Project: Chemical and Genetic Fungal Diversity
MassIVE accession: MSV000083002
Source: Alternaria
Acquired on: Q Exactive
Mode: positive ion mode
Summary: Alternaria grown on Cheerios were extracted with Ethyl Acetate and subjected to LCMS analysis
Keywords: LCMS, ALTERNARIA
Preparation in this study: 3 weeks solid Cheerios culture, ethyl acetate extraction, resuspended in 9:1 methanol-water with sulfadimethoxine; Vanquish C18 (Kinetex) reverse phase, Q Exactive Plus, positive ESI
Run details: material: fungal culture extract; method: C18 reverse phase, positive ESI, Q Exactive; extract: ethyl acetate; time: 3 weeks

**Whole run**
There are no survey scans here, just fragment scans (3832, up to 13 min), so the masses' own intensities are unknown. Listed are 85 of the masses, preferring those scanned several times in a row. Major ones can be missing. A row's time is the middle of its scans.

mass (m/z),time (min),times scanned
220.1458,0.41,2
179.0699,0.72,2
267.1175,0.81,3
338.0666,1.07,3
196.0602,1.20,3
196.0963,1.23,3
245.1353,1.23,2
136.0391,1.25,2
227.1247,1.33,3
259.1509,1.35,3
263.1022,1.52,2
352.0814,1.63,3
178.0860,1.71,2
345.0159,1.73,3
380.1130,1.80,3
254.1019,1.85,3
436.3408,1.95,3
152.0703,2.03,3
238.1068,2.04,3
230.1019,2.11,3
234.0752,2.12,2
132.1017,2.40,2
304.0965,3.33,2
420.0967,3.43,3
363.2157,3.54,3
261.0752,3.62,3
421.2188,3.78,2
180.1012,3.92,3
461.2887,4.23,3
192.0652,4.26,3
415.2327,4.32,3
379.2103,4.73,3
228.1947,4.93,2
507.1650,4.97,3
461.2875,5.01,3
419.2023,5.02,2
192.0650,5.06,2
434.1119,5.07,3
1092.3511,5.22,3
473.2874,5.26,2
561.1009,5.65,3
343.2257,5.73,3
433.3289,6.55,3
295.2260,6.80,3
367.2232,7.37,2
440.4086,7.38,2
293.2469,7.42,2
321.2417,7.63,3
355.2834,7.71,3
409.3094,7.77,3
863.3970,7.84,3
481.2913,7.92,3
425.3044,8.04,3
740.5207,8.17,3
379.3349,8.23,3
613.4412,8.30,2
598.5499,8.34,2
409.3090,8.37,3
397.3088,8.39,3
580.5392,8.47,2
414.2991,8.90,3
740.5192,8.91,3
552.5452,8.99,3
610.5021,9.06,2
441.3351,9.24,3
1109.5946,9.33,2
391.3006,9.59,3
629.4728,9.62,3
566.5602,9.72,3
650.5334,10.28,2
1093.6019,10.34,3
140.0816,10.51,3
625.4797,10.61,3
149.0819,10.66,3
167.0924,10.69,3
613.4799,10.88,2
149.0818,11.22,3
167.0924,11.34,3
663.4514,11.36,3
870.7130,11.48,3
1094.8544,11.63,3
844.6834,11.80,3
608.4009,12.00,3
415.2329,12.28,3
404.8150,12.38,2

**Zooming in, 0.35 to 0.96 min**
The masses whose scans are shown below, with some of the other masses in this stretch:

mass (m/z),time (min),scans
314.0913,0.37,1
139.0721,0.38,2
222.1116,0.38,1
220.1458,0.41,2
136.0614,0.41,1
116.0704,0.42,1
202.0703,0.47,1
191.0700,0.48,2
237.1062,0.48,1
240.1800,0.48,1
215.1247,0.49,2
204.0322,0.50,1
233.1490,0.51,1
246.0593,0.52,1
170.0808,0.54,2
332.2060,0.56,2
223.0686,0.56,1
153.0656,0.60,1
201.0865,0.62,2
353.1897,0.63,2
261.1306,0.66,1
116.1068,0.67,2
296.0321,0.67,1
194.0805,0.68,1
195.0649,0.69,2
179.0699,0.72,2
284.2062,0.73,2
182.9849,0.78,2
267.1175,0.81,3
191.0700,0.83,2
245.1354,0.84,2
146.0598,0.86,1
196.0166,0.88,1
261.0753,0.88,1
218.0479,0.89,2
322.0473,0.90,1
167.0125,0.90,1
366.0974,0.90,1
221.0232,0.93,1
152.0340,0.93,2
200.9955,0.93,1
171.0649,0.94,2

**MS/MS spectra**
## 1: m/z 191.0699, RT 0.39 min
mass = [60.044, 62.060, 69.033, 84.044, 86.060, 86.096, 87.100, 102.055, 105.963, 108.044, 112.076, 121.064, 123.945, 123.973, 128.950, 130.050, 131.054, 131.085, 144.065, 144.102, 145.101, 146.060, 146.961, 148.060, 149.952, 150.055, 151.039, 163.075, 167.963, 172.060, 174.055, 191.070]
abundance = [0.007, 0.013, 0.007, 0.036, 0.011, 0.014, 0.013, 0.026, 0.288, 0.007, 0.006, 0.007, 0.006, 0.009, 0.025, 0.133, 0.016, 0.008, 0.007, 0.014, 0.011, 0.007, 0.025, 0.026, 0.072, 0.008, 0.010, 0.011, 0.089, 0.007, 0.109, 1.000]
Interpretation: Tentative composition C11H11O3+. This scan alone may not settle the call.

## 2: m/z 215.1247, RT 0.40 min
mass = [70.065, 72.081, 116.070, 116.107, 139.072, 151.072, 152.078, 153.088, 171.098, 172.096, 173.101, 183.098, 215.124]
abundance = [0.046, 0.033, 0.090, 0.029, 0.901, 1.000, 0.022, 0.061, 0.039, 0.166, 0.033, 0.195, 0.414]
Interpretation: [M+H]+ of C7H14N6O2; best candidate, uncertain: 2-N,4-N-bis(methoxymethyl)-1,3,5-triazine-2,4,6-triamine, COCNc1nc(N)nc(NCOC)n1. Estimated probability 0.67. Likely class: Triazines.
Annotated peaks:
  70.065 C4H8N+
  183.098 C6H11N6O+
  215.124 precursor
Candidates for C7H14N6O2 [M+H]+, with the chance of each:
  2-N,4-N-bis(methoxymethyl)-1,3,5-triazine-2,4,6-triamine, COCNc1nc(N)nc(NCOC)n1, p=0.67
  2-N,2-N-bis(methoxymethyl)-1,3,5-triazine-2,4,6-triamine, COCN(COC)c1nc(N)nc(N)n1, p=0.10
  not listed, p=0.23

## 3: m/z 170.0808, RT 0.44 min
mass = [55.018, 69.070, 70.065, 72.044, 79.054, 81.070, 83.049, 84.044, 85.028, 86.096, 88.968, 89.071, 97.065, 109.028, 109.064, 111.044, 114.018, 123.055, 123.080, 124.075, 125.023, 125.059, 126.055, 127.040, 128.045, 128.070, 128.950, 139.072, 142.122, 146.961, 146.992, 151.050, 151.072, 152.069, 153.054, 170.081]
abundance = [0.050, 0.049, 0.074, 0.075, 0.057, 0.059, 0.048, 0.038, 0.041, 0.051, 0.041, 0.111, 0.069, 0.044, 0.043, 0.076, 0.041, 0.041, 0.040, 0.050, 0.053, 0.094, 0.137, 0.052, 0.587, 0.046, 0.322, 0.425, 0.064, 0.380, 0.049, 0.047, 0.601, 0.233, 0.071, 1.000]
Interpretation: Tentative composition C8H12NO3+. Some main peaks are unassigned, so the spectrum may be mixed.

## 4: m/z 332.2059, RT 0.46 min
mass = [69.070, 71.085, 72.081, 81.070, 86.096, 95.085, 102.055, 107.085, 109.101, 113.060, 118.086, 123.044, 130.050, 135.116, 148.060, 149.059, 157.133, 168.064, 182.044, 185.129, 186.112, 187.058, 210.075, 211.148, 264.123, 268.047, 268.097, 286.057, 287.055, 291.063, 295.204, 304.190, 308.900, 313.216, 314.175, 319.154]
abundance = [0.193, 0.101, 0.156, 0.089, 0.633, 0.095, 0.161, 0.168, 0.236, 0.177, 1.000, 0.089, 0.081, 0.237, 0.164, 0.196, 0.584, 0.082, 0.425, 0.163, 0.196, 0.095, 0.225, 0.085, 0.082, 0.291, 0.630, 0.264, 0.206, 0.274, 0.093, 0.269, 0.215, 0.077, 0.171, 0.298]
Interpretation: Tentative composition C16H30NO6+. This scan alone may not settle the call. Estimated probability 0.80.
Annotated peaks:
  69.070 C5H9+
  71.085 C5H11+
  72.081 C4H10N+
  81.070 C6H9+
  86.096 C5H12N+
  95.085 C7H11+
  102.055 C4H8NO2+
  107.085 C8H11+
  109.101 C8H13+
  113.060 C6H9O2+
  118.086 C5H12NO2+
  123.044 C7H7O2+
  130.050 C5H8NO3+
  135.116 C10H15+
  148.060 C5H10NO4+
  149.059 C9H9O2+
  182.044 C8H8NO4+
  186.112 C9H16NO3+

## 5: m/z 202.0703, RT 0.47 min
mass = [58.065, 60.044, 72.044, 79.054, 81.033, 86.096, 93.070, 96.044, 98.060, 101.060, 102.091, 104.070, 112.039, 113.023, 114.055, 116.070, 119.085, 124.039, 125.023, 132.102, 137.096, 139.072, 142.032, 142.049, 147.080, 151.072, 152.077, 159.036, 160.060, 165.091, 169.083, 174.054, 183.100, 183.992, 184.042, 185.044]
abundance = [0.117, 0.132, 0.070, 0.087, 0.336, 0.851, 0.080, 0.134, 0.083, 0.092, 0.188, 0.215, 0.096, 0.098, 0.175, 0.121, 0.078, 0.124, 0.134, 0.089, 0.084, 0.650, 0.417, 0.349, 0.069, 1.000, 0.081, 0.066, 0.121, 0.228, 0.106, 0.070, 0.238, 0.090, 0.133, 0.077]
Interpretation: Tentative composition C8H12NO5+. Estimated probability 0.79.
Annotated peaks:
  58.065 C3H8N+
  60.044 C2H6NO+
  72.044 C3H6NO+
  79.054 C6H7+
  81.033 C5H5O+
  86.096 C5H12N+
  93.070 C7H9+
  96.044 C5H6NO+
  98.060 C5H8NO+
  101.060 C5H9O2+
  102.091 C5H12NO+
  104.070 C4H10NO2+
  112.039 C5H6NO2+
  113.023 C5H5O3+
  114.055 C5H8NO2+
  116.070 C5H10NO2+
  124.039 C6H6NO2+
  125.023 C6H5O3+
  142.049 C6H8NO3+
  160.060 C6H10NO4+
  185.044 C8H9O5+
Candidates for C8H13NO6 [M+H-H2O]+, with the chance of each:
  CC(=O)NC1C(=O)OC(CO)C(O)C1O, p=0.17
  not listed, p=0.83

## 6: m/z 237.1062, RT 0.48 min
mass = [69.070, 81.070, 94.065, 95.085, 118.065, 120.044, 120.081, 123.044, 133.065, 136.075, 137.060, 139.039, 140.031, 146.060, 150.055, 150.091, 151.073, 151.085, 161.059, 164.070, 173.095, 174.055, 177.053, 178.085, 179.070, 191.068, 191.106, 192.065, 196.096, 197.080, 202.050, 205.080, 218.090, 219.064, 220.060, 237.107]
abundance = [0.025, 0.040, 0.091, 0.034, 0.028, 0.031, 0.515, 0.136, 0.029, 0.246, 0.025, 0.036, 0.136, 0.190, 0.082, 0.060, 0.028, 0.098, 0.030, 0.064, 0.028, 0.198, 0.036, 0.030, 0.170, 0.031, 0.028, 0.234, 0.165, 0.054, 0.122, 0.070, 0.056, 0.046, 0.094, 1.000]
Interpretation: Comes out with scan 2, and together they fit one molecule, C7H14N6O2, as [M+H]+ there and [M+Na]+ here. The ion is then C7H14N6NaO2+.

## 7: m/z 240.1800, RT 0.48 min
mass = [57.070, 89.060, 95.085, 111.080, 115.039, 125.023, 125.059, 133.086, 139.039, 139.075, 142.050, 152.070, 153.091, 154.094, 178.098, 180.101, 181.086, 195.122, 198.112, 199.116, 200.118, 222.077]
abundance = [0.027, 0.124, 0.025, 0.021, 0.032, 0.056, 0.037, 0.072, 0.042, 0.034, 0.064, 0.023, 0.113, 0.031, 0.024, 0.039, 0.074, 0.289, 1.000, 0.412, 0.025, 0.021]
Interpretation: Tentative composition C10H26NO5+. This scan alone may not settle the call. Some main peaks are unassigned, so the spectrum may be mixed.

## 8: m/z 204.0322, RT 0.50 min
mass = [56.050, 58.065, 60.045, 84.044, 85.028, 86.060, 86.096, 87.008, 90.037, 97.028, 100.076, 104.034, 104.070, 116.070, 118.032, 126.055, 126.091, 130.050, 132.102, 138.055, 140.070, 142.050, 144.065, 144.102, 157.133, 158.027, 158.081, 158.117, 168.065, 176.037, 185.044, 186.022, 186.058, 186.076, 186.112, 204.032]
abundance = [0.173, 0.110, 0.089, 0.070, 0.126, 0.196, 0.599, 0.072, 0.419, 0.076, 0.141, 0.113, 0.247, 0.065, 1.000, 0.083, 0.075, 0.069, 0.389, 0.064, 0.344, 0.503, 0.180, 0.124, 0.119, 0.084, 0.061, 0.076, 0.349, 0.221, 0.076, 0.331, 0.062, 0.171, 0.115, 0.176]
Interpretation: Likely formula C7H9NO4S ([M+H]+, ion C7H10NO4S+). Estimated probability 0.82.
Annotated peaks:
  56.050 C3H6N+
  58.065 C3H8N+
  60.045 C2H6NO+
  84.044 C4H6NO+
  85.028 C4H5O2+
  86.060 C4H8NO+
  87.008 C3H3O3+
  90.037 C3H8NS+
  97.028 C5H5O2+
  100.076 C5H10NO+
  104.034 C3H6NO3+
  104.070 C4H10NO2+
  116.070 C5H10NO2+
  118.032 C4H8NOS+
  126.055 C6H8NO2+
  130.050 C5H8NO3+
  138.055 C7H8NO2+
  140.070 C7H10NO2+
  142.050 C6H8NO3+
  144.065 C6H10NO3+
  158.027 C6H8NO2S+
  176.037 C6H10NO3S+
  186.022 C7H8NO3S+
  204.032 precursor
Candidates for C7H9NO4S [M+H]+, with the chance of each:
  O=C(O)CC(=O)NC1CCSC1=O (in silico), p=0.20
  not listed, p=0.80

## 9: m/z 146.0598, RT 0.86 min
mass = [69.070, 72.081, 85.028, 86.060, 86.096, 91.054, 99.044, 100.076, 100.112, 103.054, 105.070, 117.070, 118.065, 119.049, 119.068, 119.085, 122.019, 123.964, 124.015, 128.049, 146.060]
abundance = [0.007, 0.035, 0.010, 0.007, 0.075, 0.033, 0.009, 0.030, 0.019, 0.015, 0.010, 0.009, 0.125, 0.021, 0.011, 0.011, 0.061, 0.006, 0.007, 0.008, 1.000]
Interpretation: Tentative composition C9H8NO+.

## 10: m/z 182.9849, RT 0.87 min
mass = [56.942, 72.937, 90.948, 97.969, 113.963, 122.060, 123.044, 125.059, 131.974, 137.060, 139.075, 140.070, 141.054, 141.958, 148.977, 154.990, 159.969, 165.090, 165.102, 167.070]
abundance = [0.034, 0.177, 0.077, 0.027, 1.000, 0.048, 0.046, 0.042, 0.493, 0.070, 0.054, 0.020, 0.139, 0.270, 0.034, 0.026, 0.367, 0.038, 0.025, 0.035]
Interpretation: Likely inorganic or metal-containing ion. Estimated probability 0.80.

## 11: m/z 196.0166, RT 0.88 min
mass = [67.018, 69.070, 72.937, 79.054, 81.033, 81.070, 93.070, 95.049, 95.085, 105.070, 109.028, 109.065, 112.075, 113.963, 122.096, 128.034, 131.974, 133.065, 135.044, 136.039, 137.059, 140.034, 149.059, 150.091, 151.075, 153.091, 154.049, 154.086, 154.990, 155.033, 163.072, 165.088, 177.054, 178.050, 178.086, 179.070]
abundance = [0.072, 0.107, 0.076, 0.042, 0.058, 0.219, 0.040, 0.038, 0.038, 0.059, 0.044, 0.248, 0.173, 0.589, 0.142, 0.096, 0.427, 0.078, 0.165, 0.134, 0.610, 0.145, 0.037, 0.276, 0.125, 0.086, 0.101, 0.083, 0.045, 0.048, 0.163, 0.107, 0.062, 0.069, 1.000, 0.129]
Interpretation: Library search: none. No formula scored well. Small ions: 81.033 C5H5O+, 67.018 C4H3O+.

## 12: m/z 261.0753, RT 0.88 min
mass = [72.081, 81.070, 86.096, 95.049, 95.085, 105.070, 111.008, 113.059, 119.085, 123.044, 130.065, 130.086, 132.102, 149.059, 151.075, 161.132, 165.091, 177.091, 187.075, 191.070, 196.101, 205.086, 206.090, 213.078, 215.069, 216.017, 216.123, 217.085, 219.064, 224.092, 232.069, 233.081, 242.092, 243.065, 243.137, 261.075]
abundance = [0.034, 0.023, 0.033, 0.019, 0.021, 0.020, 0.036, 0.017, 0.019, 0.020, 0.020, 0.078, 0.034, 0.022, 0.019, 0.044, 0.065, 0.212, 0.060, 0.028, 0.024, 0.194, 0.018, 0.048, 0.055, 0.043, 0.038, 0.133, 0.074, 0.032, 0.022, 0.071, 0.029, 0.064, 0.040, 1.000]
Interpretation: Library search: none. No formula scored well. Precursor loses H2O to 243.065, CO to 233.081, C2H2O to 219.064, CO2 to 217.085. Small ions: 165.091 C10H13O2+, 132.102 C6H14NO2+, 130.086 C6H12NO2+, 130.065 C9H8N+, 123.044 C7H7O2+, 119.085 C9H11+, 113.059 C6H9O2+, 111.008 C5H3O3+, 105.070 C8H9+, 95.049 C6H7O+, 86.096 C5H12N+, 81.070 C6H9+, 72.081 C4H10N+.

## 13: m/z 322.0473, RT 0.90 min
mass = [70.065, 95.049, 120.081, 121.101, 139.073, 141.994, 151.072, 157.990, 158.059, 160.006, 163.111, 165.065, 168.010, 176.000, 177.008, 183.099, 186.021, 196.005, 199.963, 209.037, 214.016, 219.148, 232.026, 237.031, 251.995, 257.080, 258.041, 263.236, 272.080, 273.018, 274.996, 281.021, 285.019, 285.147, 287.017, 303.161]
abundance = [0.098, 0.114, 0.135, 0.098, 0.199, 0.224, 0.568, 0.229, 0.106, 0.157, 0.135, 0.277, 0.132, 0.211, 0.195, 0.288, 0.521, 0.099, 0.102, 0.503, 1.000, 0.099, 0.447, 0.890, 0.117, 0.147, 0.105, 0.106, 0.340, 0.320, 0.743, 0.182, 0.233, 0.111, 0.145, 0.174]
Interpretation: Reads as iron adduct ion (FeC12H16N3O4+). Estimated probability 0.66.

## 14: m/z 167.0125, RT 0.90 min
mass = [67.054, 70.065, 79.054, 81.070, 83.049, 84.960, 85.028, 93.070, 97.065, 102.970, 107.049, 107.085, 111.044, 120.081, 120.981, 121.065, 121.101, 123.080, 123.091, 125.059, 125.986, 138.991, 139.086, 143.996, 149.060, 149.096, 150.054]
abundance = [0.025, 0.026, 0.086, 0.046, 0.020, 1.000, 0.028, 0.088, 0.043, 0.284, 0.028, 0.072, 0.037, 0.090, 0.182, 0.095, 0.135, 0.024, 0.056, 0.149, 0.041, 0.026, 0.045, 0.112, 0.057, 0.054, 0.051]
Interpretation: Reads as calcium adduct ion (CaC5H7N2O2+). This scan alone may not settle the call. Estimated probability 0.87.

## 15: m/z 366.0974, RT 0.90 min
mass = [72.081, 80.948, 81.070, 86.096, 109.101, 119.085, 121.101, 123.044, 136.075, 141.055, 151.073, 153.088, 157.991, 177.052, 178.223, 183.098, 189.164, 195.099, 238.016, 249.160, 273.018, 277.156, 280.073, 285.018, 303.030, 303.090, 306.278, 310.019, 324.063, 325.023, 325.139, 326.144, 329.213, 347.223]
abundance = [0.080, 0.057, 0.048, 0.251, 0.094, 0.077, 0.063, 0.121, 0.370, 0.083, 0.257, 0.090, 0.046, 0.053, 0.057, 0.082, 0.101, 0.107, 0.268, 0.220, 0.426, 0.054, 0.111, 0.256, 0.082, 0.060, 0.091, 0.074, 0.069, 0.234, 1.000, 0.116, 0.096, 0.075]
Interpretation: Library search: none. No formula scored well. Small ions: 141.055 C7H9O3+, 136.075 C8H10NO+, 123.044 C7H7O2+, 121.101 C9H13+, 119.085 C9H11+, 109.101 C8H13+, 86.096 C5H12N+, 72.081 C4H10N+.

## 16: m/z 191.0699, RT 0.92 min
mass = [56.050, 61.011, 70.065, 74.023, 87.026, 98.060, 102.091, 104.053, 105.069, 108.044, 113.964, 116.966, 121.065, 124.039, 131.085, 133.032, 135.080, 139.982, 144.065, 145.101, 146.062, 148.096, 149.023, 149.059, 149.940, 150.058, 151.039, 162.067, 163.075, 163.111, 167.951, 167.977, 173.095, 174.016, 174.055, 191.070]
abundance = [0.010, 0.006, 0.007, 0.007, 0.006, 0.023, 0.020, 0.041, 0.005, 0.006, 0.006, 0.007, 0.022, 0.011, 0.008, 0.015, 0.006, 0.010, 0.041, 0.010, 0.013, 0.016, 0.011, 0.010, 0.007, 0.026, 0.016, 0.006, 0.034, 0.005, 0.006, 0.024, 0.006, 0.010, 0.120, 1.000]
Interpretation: Tentative composition C11H11O3+. This scan alone may not settle the call.

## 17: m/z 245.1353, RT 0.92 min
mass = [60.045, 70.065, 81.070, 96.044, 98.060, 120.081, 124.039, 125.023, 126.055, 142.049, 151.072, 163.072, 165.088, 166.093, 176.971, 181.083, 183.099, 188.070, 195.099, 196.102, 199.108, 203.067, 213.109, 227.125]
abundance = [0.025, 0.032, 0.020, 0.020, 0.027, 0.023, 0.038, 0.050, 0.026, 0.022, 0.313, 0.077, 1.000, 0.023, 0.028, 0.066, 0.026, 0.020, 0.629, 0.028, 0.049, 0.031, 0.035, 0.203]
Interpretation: Tentative composition C8H17N6O3+. Estimated probability 0.70.
Annotated peaks:
  163.072 C6H7N6+
  165.088 C6H9N6+
  181.083 C6H9N6O+
  195.099 C7H11N6O+
  227.125 C8H15N6O2+

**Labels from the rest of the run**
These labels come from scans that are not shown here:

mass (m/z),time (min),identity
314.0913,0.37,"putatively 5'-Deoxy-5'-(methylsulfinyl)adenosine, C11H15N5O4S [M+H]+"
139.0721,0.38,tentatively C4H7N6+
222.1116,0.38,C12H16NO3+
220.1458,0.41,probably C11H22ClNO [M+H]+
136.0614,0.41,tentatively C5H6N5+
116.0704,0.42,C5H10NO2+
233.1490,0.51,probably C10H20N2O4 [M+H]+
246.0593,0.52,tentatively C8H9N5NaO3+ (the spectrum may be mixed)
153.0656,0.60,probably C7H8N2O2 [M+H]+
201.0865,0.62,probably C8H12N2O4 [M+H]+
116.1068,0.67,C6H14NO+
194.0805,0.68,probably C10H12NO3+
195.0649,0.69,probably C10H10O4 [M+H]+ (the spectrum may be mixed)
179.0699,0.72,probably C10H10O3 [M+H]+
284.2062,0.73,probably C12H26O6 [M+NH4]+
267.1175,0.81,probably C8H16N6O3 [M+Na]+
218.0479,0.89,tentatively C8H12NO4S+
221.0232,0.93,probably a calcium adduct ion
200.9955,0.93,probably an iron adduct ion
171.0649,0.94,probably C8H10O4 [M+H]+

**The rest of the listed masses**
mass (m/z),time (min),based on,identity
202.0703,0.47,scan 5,tentatively C8H12NO5+
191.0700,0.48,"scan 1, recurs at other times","tentatively C11H11O3+ (perhaps background, or a peak's tail)"
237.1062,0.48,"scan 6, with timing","probably [M+Na]+ of the molecule that gives 215.1247 (C7H14N6O2), usually a lab contaminant"
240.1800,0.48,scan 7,tentatively C10H26NO5+ (the spectrum may be mixed)
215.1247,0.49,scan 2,"tentatively 2-N,4-N-bis(methoxymethyl)-1,3,5-triazine-2,4,6-triamine, C7H14N6O2 [M+H]+, usually a lab contaminant"
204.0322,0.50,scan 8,probably C7H9NO4S [M+H]+
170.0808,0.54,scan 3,tentatively C8H12NO3+ (the spectrum may be mixed)
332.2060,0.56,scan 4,tentatively C16H30NO6+
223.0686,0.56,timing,probably [M+Na]+ of the molecule that gives 201.0865 (C8H12N2O4)
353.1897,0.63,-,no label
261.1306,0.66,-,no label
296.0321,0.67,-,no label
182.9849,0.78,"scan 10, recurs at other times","probably an inorganic or metal-containing ion (perhaps background, or a peak's tail)"
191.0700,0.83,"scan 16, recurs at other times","tentatively C11H11O3+ (perhaps background, or a peak's tail)"
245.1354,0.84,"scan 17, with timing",probably [M+H]+ of the molecule that gives 267.1175 (C8H16N6O3)
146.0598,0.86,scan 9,tentatively C9H8NO+
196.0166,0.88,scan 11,no label
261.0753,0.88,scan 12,no label
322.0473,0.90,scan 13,probably an iron adduct ion
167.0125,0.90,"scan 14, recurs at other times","probably a calcium adduct ion (perhaps background, or a peak's tail)"
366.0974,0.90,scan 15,no label
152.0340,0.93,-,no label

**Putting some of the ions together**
- At 0.49 min, 2 masses probably come from one molecule, tentatively 2-N,4-N-bis(methoxymethyl)-1,3,5-triazine-2,4,6-triamine (C7H14N6O2), usually a lab contaminant: 215.1247 [M+H]+ and 237.1062 [M+Na]+.
- At 0.62 min, 2 masses probably come from one molecule, C8H12N2O4: 201.0865 [M+H]+ and 223.0686 [M+Na]+.
- At 0.81 min, 2 masses probably come from one molecule, C8H16N6O3: 267.1175 [M+Na]+ and 245.1354 [M+H]+.